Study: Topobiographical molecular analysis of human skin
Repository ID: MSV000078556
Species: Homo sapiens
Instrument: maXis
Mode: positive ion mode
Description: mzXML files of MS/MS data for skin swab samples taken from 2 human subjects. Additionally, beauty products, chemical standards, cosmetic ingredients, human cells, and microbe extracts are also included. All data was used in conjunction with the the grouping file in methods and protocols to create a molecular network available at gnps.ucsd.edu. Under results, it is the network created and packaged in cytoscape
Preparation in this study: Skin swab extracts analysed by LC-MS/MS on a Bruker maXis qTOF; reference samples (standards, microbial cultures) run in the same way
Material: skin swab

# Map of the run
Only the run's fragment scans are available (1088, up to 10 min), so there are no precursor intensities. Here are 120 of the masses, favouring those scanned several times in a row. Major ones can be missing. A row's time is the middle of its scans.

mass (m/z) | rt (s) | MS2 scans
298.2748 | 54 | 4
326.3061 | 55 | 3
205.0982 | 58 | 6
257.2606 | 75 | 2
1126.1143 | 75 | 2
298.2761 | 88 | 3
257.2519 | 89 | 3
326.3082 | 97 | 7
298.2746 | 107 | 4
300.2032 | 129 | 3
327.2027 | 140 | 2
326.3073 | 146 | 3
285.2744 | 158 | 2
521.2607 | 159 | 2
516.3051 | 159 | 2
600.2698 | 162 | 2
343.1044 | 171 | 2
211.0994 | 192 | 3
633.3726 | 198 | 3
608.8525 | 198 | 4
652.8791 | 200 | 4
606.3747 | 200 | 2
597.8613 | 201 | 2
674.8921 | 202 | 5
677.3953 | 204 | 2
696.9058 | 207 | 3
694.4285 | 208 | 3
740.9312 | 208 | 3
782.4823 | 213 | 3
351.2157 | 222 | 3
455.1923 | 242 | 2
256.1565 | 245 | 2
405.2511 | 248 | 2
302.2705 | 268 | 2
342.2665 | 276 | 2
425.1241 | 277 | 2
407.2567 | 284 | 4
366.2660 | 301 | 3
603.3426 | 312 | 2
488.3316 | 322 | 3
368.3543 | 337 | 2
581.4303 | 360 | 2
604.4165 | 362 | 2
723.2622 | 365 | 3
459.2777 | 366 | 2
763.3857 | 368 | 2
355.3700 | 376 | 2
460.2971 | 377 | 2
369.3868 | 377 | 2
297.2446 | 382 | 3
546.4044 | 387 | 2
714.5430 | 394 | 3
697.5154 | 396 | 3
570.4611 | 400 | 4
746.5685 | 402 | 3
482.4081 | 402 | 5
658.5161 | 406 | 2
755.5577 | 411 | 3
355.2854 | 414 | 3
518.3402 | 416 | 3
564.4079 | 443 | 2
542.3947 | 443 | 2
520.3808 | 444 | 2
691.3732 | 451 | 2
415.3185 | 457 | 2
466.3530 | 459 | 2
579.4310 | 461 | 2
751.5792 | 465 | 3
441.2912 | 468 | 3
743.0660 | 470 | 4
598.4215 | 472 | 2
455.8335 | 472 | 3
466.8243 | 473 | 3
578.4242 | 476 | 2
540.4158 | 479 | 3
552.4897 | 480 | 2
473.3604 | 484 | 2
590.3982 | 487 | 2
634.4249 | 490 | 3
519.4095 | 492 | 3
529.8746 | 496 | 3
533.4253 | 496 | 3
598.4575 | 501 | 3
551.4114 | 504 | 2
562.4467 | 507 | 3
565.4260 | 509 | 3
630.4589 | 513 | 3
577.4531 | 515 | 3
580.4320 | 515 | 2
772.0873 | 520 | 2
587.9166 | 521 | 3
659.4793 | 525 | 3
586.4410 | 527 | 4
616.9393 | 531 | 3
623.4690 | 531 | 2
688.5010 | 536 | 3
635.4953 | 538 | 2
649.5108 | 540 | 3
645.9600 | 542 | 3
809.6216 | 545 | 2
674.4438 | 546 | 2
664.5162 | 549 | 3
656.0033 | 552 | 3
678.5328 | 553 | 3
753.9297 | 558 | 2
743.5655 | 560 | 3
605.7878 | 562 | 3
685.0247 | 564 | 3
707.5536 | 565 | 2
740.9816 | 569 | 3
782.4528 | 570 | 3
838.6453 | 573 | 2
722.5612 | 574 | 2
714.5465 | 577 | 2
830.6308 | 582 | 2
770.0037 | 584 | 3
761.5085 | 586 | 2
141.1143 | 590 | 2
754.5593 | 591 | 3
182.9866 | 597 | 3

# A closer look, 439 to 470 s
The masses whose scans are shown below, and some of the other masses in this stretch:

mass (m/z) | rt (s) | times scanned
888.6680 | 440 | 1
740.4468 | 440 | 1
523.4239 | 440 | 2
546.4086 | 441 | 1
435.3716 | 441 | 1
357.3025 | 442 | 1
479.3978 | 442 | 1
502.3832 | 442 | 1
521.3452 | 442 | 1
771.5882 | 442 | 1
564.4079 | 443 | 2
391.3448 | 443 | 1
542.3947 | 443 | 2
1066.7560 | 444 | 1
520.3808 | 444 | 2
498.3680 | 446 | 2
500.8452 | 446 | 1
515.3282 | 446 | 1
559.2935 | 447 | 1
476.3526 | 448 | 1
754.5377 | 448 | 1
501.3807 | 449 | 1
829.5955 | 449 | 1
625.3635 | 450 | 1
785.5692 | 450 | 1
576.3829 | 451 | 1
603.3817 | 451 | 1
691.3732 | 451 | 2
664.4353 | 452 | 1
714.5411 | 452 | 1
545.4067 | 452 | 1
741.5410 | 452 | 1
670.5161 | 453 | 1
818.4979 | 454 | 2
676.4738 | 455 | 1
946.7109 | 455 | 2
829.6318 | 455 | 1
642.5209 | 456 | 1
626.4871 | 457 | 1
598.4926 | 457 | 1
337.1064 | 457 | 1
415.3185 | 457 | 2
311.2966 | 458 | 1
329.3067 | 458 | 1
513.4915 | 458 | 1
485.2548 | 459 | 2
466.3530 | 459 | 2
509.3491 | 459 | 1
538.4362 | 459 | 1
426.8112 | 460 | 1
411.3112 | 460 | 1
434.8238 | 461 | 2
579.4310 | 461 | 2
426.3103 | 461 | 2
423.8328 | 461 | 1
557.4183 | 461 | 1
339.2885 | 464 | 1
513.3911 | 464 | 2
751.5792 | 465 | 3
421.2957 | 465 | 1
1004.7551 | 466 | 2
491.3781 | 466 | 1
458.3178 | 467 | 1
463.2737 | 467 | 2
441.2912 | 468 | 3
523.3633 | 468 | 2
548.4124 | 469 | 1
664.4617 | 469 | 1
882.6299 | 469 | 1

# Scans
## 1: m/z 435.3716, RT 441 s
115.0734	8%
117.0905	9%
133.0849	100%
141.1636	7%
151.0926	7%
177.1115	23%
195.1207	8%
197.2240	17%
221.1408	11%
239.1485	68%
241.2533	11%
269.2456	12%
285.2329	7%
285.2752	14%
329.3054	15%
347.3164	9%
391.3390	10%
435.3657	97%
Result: C24H51O6+; most likely C24H50O6 as [M+H]+. No structure assigned. Confidence 0.75.
Structure candidates for C24H50O6 [M+H]+, most likely first:
CCCCCCCCCCCCCCOCCOCCOCCOCCOCCO: 38%
CCCCCCCCOCCOCCOCCOCCOCCOCCCCCC: 11%
none of these: 51%
Assigned peaks:
115.0734: C6H11O2+
117.0905: C6H13O2+
141.1636: C10H21+
195.1207: C8H19O5+
197.2240: C14H29+
239.1485: C10H23O6+
241.2533: C16H33O+
285.2752: C18H37O2+
329.3054: C20H41O3+
347.3164: C20H43O4+
391.3390: C22H47O5+
435.3657: C24H51O6+ precursor

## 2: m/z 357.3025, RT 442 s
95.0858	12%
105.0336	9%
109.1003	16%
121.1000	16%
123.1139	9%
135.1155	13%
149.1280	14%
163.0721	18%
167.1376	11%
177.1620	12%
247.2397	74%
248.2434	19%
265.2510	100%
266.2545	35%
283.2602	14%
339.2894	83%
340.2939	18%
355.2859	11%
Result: A weak lead: MG 18:1, C21H40O4, [M+H]+. Confidence 0.56.
Assigned peaks:
95.0858: C7H11+
105.0336: C7H5O+
109.1003: C8H13+
121.1000: C9H13+
135.1155: C10H15+
177.1620: C13H21+
247.2397: C18H31+
265.2510: C18H33O+
283.2602: C18H35O2+
339.2894: C21H39O3+

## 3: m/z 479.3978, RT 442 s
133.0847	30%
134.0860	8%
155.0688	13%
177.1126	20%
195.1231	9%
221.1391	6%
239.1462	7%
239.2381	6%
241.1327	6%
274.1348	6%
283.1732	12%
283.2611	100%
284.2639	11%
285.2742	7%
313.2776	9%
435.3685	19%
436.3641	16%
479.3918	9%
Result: Tentative composition C26H55O7+. A better scan would help confirm this. Some main peaks are unassigned, so the spectrum may be mixed.

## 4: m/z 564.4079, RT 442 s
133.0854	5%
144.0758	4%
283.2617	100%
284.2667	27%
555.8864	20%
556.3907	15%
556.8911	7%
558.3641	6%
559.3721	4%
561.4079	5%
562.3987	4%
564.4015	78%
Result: Tentative composition C27H59NNaO9+. This ion alone may not settle the call. Confidence 0.59.
Assigned peaks:
133.0854: C6H13O3+
283.2617: C18H35O2+

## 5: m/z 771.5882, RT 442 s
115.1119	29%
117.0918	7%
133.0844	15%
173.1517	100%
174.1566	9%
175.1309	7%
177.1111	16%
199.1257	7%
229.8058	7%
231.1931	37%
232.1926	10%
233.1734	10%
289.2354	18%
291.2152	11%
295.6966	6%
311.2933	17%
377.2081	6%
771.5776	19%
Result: Tentative composition C40H83O13+. A better scan would help confirm this. Confidence 0.51.
Structure candidates for C40H82O13 [M+H]+, most likely first:
CCCCOC(C)COC(C)COC(C)COC(C)COC(C)COC(C)COC(C)COC(C)COC(C)COC(C)COC(C)COC(C)CO: 9%
CCCCOCC(C)OCC(C)OCC(C)OCC(C)OCC(C)OCC(C)OCC(C)OCC(C)OCC(C)OCC(C)OCC(C)OCC(C)O: 6%
none of these: 85%
Assigned peaks:
115.1119: C7H15O+
117.0918: C6H13O2+
133.0844: C6H13O3+
173.1517: C10H21O2+
175.1309: C9H19O3+
177.1111: C8H17O4+
231.1931: C13H27O3+
233.1734: C12H25O4+
289.2354: C16H33O4+
291.2152: C15H31O5+
311.2933: C20H39O2+
771.5776: C40H83O13+ precursor

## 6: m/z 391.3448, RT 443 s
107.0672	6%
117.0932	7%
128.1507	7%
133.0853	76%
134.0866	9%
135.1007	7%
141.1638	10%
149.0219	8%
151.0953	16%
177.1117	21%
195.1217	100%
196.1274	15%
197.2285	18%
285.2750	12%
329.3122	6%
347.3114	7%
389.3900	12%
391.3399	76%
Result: Tentatively 2-[2-[2-(2-tetradecoxyethoxy)ethoxy]ethoxy]ethanol, CCCCCCCCCCCCCCOCCOCCOCCOCCO or a related isomer (C22H46O5, [M+H]+). Confidence 0.50. Class: Organooxygen compounds.
Assigned peaks:
135.1007: C6H15O3+
141.1638: C10H21+
151.0953: C6H15O4+
195.1217: C8H19O5+
285.2750: C18H37O2+
347.3114: C20H43O4+
391.3399: C22H47O5+ precursor

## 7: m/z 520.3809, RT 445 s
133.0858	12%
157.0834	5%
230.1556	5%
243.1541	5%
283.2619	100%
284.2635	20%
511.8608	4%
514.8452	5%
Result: Tentative composition C25H55NNaO8+. This ion alone may not settle the call. Confidence 0.63.
Assigned peaks:
133.0858: C6H13O3+
243.1541: C11H24NaO4+
283.2619: C18H35O2+

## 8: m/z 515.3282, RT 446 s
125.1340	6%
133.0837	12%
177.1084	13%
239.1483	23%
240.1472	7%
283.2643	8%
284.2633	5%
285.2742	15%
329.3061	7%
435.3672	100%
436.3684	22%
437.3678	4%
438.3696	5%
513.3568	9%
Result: Tentatively CCCCCCCCCCCCCCOCCOCCOCCOCCOCCOS(=O)(=O)O or a related isomer (C24H50O9S, [M+H]+). Confidence 0.58. Class: Organic sulfuric acids and derivatives.
Assigned peaks:
133.0837: C6H13O3+
239.1483: C10H23O6+
283.2643: C18H35O2+
285.2742: C18H37O2+
329.3061: C20H41O3+
435.3672: C24H51O6+

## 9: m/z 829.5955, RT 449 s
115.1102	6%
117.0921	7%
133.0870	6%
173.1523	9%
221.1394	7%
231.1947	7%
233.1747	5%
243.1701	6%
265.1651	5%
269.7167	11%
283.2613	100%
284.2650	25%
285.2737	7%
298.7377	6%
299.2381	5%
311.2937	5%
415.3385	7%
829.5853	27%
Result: Tentative composition C46H86O10P+. This ion alone may not settle the call. Confidence 0.68.
Assigned peaks:
115.1102: C7H15O+
117.0921: C6H13O2+
173.1523: C10H21O2+
231.1947: C13H27O3+
233.1747: C12H25O4+
243.1701: C17H23O+
265.1651: C12H25O6+
283.2613: C18H35O2+
299.2381: C21H31O+
311.2937: C20H39O2+
829.5853: C46H86O10P+ precursor

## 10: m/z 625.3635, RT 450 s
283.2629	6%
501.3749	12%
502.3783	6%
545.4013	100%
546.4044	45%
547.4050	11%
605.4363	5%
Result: Tentative composition C28H58NaO11S+. A better scan would help confirm this. Confidence 0.59.
Structure candidates for C28H58O11S [M+Na]+, most likely first:
CCCCCCCCCCCCCCOCCOCCOCCOCCOCCOCCOCCOS(=O)(=O)O: 27%
none of these: 73%
Assigned peaks:
283.2629: C18H35O2+
501.3749: C26H54NaO7+
545.4013: C28H58NaO8+

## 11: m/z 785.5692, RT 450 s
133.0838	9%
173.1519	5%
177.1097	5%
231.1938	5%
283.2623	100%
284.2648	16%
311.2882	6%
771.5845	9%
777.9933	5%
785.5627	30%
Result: Tentatively CCCCCCCCCCCCCCCC(=O)OCCOCCOCCOCCOCCOCCOCCOCCOCCOCCOCCOCCO or a related isomer (C40H80O14, [M+H]+). A better scan would help confirm this. Confidence 0.57.
Assigned peaks:
133.0838: C6H13O3+
173.1519: C10H21O2+
177.1097: C8H17O4+
231.1938: C13H27O3+
283.2623: C18H35O2+
785.5627: C40H81O14+ precursor

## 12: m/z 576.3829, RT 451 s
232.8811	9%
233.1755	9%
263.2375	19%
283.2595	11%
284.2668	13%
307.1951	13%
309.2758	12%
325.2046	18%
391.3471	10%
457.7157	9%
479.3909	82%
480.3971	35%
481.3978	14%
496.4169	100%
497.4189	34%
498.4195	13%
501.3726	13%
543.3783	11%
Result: Tentative composition C26H58NO10S+. This ion alone may not settle the call.

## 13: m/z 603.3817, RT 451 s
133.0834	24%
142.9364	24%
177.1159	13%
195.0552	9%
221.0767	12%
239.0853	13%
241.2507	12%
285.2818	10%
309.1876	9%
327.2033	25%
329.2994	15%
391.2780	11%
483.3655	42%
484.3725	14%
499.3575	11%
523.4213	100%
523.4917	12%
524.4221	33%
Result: Tentative composition C28H59O11S+. This ion alone may not settle the call. Confidence 0.63.
Assigned peaks:
133.0834: C6H13O3+
241.2507: C16H33O+
327.2033: C14H31O8+
329.2994: C20H41O3+
499.3575: C28H51O7+
523.4213: C28H59O8+

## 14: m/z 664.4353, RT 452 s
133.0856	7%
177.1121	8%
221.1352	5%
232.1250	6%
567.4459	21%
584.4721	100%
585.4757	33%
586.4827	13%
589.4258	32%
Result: Tentative composition C30H66NO12S+.

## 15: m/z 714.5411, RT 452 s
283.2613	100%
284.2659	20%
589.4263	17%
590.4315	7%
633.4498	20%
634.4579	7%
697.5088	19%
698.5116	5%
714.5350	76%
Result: Tentative composition C36H76NO12+. A better scan would help confirm this. Confidence 0.67.
Structure candidates for C36H72O12 [M+NH4]+, most likely first:
CCCCCCCCCCCCCCCC(=O)OCCOCCOCCOCCOCCOCCOCCOCCOCCOCCO: 45%
none of these: 55%
Assigned peaks:
283.2613: C18H35O2+
633.4498: C34H65O10+
697.5088: C36H73O12+
714.5350: C36H76NO12+ precursor

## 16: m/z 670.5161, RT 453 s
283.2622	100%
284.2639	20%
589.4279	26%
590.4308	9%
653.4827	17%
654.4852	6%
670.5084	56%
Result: C34H72NO11+; most likely C34H68O11 as [M+NH4]+. No structure assigned. A better scan would help confirm this. Confidence 0.72.
Structure candidates for C34H68O11 [M+NH4]+, most likely first:
CCCCCCCCCCCCCCCC(=O)OCCOCCOCCOCCOCCOCCOCCOCCOCCO: 49%
none of these: 51%
Assigned peaks:
283.2622: C18H35O2+
589.4279: C32H61O9+
653.4827: C34H69O11+
670.5084: C34H72NO11+ precursor

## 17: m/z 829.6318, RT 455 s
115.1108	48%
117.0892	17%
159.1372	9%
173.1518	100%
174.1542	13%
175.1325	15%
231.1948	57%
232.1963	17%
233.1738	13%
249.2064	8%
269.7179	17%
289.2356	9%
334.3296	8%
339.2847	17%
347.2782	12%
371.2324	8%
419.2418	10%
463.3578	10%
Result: C43H89O14+; most likely C43H88O14 as [M+H]+. No structure assigned. Confidence 0.77. Class: Organooxygen compounds. A better scan would help confirm this.
Structure candidates for C43H88O14 [M+H]+, most likely first:
CCCCOC(C)COC(C)COC(C)COC(C)COC(C)COC(C)COC(C)COC(C)COC(C)COC(C)COC(C)COC(C)COC(C)CO: 13%
CCCCOCC(C)OCC(C)OCC(C)OCC(C)OCC(C)OCC(C)OCC(C)OCC(C)OCC(C)OCC(C)OCC(C)OCC(C)OCC(C)O (in silico): 6%
CCCCOCCCOCCCOCCCOCCCOCCCOCCCOCCCOCCCOCCCOCCCOCCCOCCCOCCCO: 4%
none of these: 77%
Assigned peaks:
115.1108: C7H15O+
117.0892: C6H13O2+
159.1372: C9H19O2+
173.1518: C10H21O2+
175.1325: C9H19O3+
231.1948: C13H27O3+
233.1738: C12H25O4+
249.2064: C13H29O4+
289.2356: C16H33O4+
339.2847: C21H39O3+
347.2782: C19H39O5+
371.2324: C27H31O+
419.2418: C24H35O6+
463.3578: C25H51O7+

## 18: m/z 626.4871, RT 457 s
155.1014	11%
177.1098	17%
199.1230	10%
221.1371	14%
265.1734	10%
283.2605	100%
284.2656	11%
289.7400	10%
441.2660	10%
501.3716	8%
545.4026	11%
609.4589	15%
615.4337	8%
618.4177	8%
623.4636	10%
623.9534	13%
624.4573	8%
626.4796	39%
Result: Tentatively CCCCCCCCCCCCCCCC(=O)OCCOCCOCCOCCOCCOCCOCCOCCO or a related isomer (C32H64O10, [M+NH4]+). A better scan would help confirm this. Confidence 0.63.
Assigned peaks:
177.1098: C8H17O4+
221.1371: C10H21O5+
283.2605: C18H35O2+
441.2660: C20H41O10+
545.4026: C30H57O8+
609.4589: C32H65O10+
626.4796: C32H68NO10+ precursor

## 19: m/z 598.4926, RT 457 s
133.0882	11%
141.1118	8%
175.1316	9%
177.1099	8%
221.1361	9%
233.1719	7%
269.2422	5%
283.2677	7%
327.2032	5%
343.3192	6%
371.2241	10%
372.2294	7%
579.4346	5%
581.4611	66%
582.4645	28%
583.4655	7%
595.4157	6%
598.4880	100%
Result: C31H68NO9+; most likely C31H64O9 as [M+NH4]+. No structure assigned. A better scan would help confirm this. Confidence 0.70.
Structure candidates for C31H64O9 [M+NH4]+, most likely first:
CCCCCCCCCCCCCCCOCCOCCOCCOCCOCCOCCOCCOCCO: 32%
none of these: 68%
Assigned peaks:
175.1316: C9H19O3+
233.1719: C12H25O4+
371.2241: C16H35O9+
581.4611: C31H65O9+
598.4880: C31H68NO9+ precursor

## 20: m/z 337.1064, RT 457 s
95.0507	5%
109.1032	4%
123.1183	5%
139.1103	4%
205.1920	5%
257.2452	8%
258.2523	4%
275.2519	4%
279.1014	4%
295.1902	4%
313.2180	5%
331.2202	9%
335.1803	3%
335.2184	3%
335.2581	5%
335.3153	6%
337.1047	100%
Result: Tentative composition C18H18NaO5+. This ion alone may not settle the call.

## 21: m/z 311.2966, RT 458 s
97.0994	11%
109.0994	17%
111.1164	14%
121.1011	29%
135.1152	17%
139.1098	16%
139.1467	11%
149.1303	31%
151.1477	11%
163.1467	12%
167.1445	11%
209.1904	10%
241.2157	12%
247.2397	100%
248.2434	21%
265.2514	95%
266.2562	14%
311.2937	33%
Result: C20H39O2+; most likely C20H38O2 as [M+H]+. No structure assigned. Confidence 0.96.
Assigned peaks:
97.0994: C7H13+
109.0994: C8H13+
111.1164: C8H15+
121.1011: C9H13+
135.1152: C10H15+
139.1098: C9H15O+
139.1467: C10H19+
149.1303: C11H17+
151.1477: C11H19+
163.1467: C12H19+
209.1904: C14H25O+
241.2157: C15H29O2+
247.2397: C18H31+
265.2514: C18H33O+
311.2937: C20H39O2+ precursor

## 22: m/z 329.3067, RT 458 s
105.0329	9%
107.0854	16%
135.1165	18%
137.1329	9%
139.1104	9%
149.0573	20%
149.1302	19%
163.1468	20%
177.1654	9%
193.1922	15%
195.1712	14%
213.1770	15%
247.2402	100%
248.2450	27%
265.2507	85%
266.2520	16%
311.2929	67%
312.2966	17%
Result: C20H41O3+; most likely C20H40O3 as [M+H]+. No structure assigned. Confidence 0.92. Class: Fatty Acyls.
Structure candidates for C20H40O3 [M+H]+, most likely first:
ethyl 12-hydroxyoctadecanoate, CCCCCCC(O)CCCCCCCCCCC(=O)OCC: 9%
ethyl 10-hydroxyoctadecanoate, CCCCCCCCC(O)CCCCCCCCC(=O)OCC: 7%
ethyl 9-hydroxyoctadecanoate, CCCCCCCCCC(O)CCCCCCCC(=O)OCC: 6%
none of these: 78%
Assigned peaks:
107.0854: C8H11+
135.1165: C10H15+
137.1329: C10H17+
139.1104: C9H15O+
149.1302: C11H17+
163.1468: C12H19+
247.2402: C18H31+
265.2507: C18H33O+
311.2929: C20H39O2+

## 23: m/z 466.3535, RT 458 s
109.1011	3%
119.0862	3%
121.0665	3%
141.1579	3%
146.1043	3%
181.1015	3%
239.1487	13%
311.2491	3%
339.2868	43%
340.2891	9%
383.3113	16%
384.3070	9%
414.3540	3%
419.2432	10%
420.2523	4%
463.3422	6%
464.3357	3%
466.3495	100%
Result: Tentative composition C25H49NNaO5+. This ion alone may not settle the call. Confidence 0.52.
Assigned peaks:
109.1011: C8H13+
119.0862: C9H11+
181.1015: C14H13+
414.3540: C24H48NO4+
466.3495: C25H49NNaO5+ precursor

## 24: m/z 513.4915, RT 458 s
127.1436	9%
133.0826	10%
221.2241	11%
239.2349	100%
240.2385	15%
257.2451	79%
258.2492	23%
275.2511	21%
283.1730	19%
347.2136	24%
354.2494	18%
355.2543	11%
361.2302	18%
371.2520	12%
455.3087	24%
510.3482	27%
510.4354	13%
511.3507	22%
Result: Composition C32H65O4+; not identified further. A better scan would help confirm this. Some main peaks are unassigned, so the spectrum may be mixed.

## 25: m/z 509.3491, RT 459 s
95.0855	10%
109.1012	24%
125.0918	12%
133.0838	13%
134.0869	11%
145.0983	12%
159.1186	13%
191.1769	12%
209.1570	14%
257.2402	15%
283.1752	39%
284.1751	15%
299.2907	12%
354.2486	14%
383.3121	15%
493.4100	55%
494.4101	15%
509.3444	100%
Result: Tentative composition C27H50NaO7+. This ion alone may not settle the call. Confidence 0.71.
Assigned peaks:
95.0855: C7H11+
109.1012: C8H13+
125.0918: C6H14NaO+
283.1752: C12H27O7+
299.2907: C19H39O2+
509.3444: C27H50NaO7+ precursor

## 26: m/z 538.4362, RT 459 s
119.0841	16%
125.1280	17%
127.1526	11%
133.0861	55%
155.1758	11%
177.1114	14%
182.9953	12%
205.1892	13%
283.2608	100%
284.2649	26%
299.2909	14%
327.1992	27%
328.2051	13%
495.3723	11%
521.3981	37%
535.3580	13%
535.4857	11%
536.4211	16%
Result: Tentatively CCCCCCCCCCCCCCCC(=O)OCCOCCOCCOCCOCCOCCO or a related isomer (C28H56O8, [M+NH4]+). A better scan would help confirm this. Confidence 0.53.
Assigned peaks:
119.0841: C9H11+
283.2608: C18H35O2+
299.2909: C19H39O2+
327.1992: C14H31O8+
521.3981: C28H57O8+

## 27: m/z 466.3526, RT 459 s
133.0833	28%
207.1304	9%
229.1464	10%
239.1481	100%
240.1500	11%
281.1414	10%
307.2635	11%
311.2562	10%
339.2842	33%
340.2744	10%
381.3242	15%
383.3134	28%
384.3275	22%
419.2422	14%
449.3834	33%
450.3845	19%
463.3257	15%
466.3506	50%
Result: Tentative composition C25H49NNaO5+. This ion alone may not settle the call. Confidence 0.73.
Assigned peaks:
307.2635: C20H35O2+
466.3506: C25H49NNaO5+ precursor

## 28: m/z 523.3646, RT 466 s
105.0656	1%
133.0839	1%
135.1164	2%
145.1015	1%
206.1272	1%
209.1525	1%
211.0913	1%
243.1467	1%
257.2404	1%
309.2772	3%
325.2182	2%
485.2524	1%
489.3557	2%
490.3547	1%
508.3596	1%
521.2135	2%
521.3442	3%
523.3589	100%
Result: Tentative composition C28H52NaO7+. This ion alone may not settle the call.

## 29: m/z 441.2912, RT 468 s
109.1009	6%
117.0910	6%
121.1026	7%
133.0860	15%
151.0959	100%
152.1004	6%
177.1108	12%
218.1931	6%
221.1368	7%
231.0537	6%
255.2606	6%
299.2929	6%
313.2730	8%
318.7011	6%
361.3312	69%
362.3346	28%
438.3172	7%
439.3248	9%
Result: C21H45O7S+; most likely C21H44O7S as [M+H]+. No structure assigned. A better scan would help confirm this. Confidence 0.74.
Structure candidates for C21H44O7S [M+H]+, most likely first:
2-[2-(2-pentadecoxyethoxy)ethoxy]ethyl hydrogen sulfate, CCCCCCCCCCCCCCCOCCOCCOCCOS(=O)(=O)O: 44%
none of these: 56%
Assigned peaks:
109.1009: C8H13+
117.0910: C6H13O2+
133.0860: C6H13O3+
151.0959: C6H15O4+
177.1108: C8H17O4+
231.0537: C6H15O7S+
299.2929: C19H39O2+
313.2730: C19H37O3+
361.3312: C21H45O4+

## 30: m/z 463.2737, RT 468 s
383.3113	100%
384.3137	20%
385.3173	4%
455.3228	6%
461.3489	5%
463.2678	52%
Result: Elutes with scan 29, and the two masses fit one molecule, C21H44O7S, as [M+H]+ there and [M+Na]+ here. Tentatively 2-[2-(2-pentadecoxyethoxy)ethoxy]ethyl hydrogen sulfate, CCCCCCCCCCCCCCCOCCOCCOCCOS(=O)(=O)O or a related isomer (C21H44O7S, [M+Na]+). Confidence 0.67.
Assigned peaks:
383.3113: C21H44NaO4+
463.2678: C21H44NaO7S+ precursor

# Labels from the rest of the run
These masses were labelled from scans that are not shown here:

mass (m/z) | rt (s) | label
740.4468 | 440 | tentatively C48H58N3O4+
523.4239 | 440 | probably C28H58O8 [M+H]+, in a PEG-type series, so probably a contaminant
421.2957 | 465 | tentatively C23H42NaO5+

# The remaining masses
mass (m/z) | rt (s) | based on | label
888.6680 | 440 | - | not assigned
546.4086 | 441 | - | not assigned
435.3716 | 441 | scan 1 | probably C24H50O6 [M+H]+, in a PEG-type series, so probably a contaminant
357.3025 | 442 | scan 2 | tentatively MG 18:1, C21H40O4 [M+H]+
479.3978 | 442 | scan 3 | tentatively C26H55O7+ (the spectrum may be mixed), in a PEG-type series, so probably a contaminant
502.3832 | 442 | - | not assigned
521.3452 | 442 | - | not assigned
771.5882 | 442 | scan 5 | tentatively C40H83O13+
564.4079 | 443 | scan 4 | tentatively C27H59NNaO9+, in a PEG-type series, so probably a contaminant
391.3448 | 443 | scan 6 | tentatively 2-[2-[2-(2-tetradecoxyethoxy)ethoxy]ethoxy]ethanol or an isomer, C22H46O5 [M+H]+, usually a lab contaminant
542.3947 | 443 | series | likely a PEG-type polymer or detergent, one of a series with steps of C2H4O
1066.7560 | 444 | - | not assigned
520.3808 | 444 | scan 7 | tentatively C25H55NNaO8+, in a PEG-type series, so probably a contaminant
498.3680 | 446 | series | likely a PEG-type polymer or detergent, one of a series with steps of C2H4O
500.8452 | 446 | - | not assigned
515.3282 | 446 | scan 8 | tentatively CCCCCCCCCCCCCCOCCOCCOCCOCCOCCOS(=O)(=O)O or an isomer, C24H50O9S [M+H]+, usually a lab contaminant
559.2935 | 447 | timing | probably [M+2Na-H]+ of the molecule that gives 515.3282 (tentatively CCCCCCCCCCCCCCOCCOCCOCCOCCOCCOS(=O)(=O)O or an isomer), usually a lab contaminant
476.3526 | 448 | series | likely a PEG-type polymer or detergent, one of a series with steps of C2H4O
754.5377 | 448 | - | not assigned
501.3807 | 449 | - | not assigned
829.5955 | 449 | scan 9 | tentatively C46H86O10P+
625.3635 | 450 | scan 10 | tentatively C28H58NaO11S+
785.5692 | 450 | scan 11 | tentatively CCCCCCCCCCCCCCCC(=O)OCCOCCOCCOCCOCCOCCOCCOCCOCCOCCOCCOCCO or an isomer, C40H80O14 [M+H]+, usually a lab contaminant
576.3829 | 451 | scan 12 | tentatively C26H58NO10S+
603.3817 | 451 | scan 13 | tentatively C28H59O11S+
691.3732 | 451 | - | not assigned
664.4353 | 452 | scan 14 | tentatively C30H66NO12S+
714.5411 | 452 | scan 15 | tentatively C36H76NO12+
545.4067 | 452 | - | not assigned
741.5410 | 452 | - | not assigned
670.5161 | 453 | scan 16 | probably C34H68O11 [M+NH4]+
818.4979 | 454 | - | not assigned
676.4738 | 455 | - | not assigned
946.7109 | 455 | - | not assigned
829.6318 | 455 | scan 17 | probably C43H88O14 [M+H]+
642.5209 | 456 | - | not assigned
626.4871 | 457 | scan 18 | tentatively CCCCCCCCCCCCCCCC(=O)OCCOCCOCCOCCOCCOCCOCCOCCO or an isomer, C32H64O10 [M+NH4]+, usually a lab contaminant
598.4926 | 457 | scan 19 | probably C31H64O9 [M+NH4]+
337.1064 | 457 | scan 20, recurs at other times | tentatively C18H18NaO5+ (perhaps background, or a peak's tail)
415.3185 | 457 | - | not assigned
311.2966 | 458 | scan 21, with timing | probably [M+H-H2O]+ of the molecule that gives 329.3067 (C20H40O3)
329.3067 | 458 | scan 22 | probably C20H40O3 [M+H]+
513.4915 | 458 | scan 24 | probably C32H65O4+ (the spectrum may be mixed)
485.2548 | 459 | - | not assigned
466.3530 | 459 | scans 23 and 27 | tentatively C25H49NNaO5+
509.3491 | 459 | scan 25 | tentatively C27H50NaO7+
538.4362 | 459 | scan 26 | tentatively CCCCCCCCCCCCCCCC(=O)OCCOCCOCCOCCOCCOCCO or an isomer, C28H56O8 [M+NH4]+, usually a lab contaminant
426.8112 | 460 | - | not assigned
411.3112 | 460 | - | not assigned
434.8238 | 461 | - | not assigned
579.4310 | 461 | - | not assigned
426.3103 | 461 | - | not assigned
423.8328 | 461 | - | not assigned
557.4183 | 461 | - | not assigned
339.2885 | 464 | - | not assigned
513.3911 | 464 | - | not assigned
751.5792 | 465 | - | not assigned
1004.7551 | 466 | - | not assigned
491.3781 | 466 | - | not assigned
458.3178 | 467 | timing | probably [M+NH4]+ of the molecule that gives 463.2737 (C21H44O7S), usually a lab contaminant
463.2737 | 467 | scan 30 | tentatively 2-[2-(2-pentadecoxyethoxy)ethoxy]ethyl hydrogen sulfate or an isomer, C21H44O7S [M+Na]+, usually a lab contaminant
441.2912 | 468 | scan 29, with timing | probably [M+H]+ of the molecule that gives 463.2737 (C21H44O7S), usually a lab contaminant
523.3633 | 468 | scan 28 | tentatively C28H52NaO7+
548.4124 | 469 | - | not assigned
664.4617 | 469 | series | likely a PEG-type polymer or detergent, one of a series with steps of C2H4O
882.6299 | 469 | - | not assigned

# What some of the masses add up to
- At 446 s, 2 masses probably come from one molecule, tentatively CCCCCCCCCCCCCCOCCOCCOCCOCCOCCOS(=O)(=O)O or an isomer (C24H50O9S), usually a lab contaminant: 515.3282 [M+H]+ and 559.2935 [M+2Na-H]+.
- At 458 s, 2 masses probably come from one molecule, C20H40O3: 329.3067 [M+H]+ and 311.2966 [M+H-H2O]+.
- At 467 s, 3 masses probably come from one molecule, tentatively 2-[2-(2-pentadecoxyethoxy)ethoxy]ethyl hydrogen sulfate or an isomer (C21H44O7S), usually a lab contaminant: 463.2737 [M+Na]+, 441.2912 [M+H]+ and 458.3178 [M+NH4]+.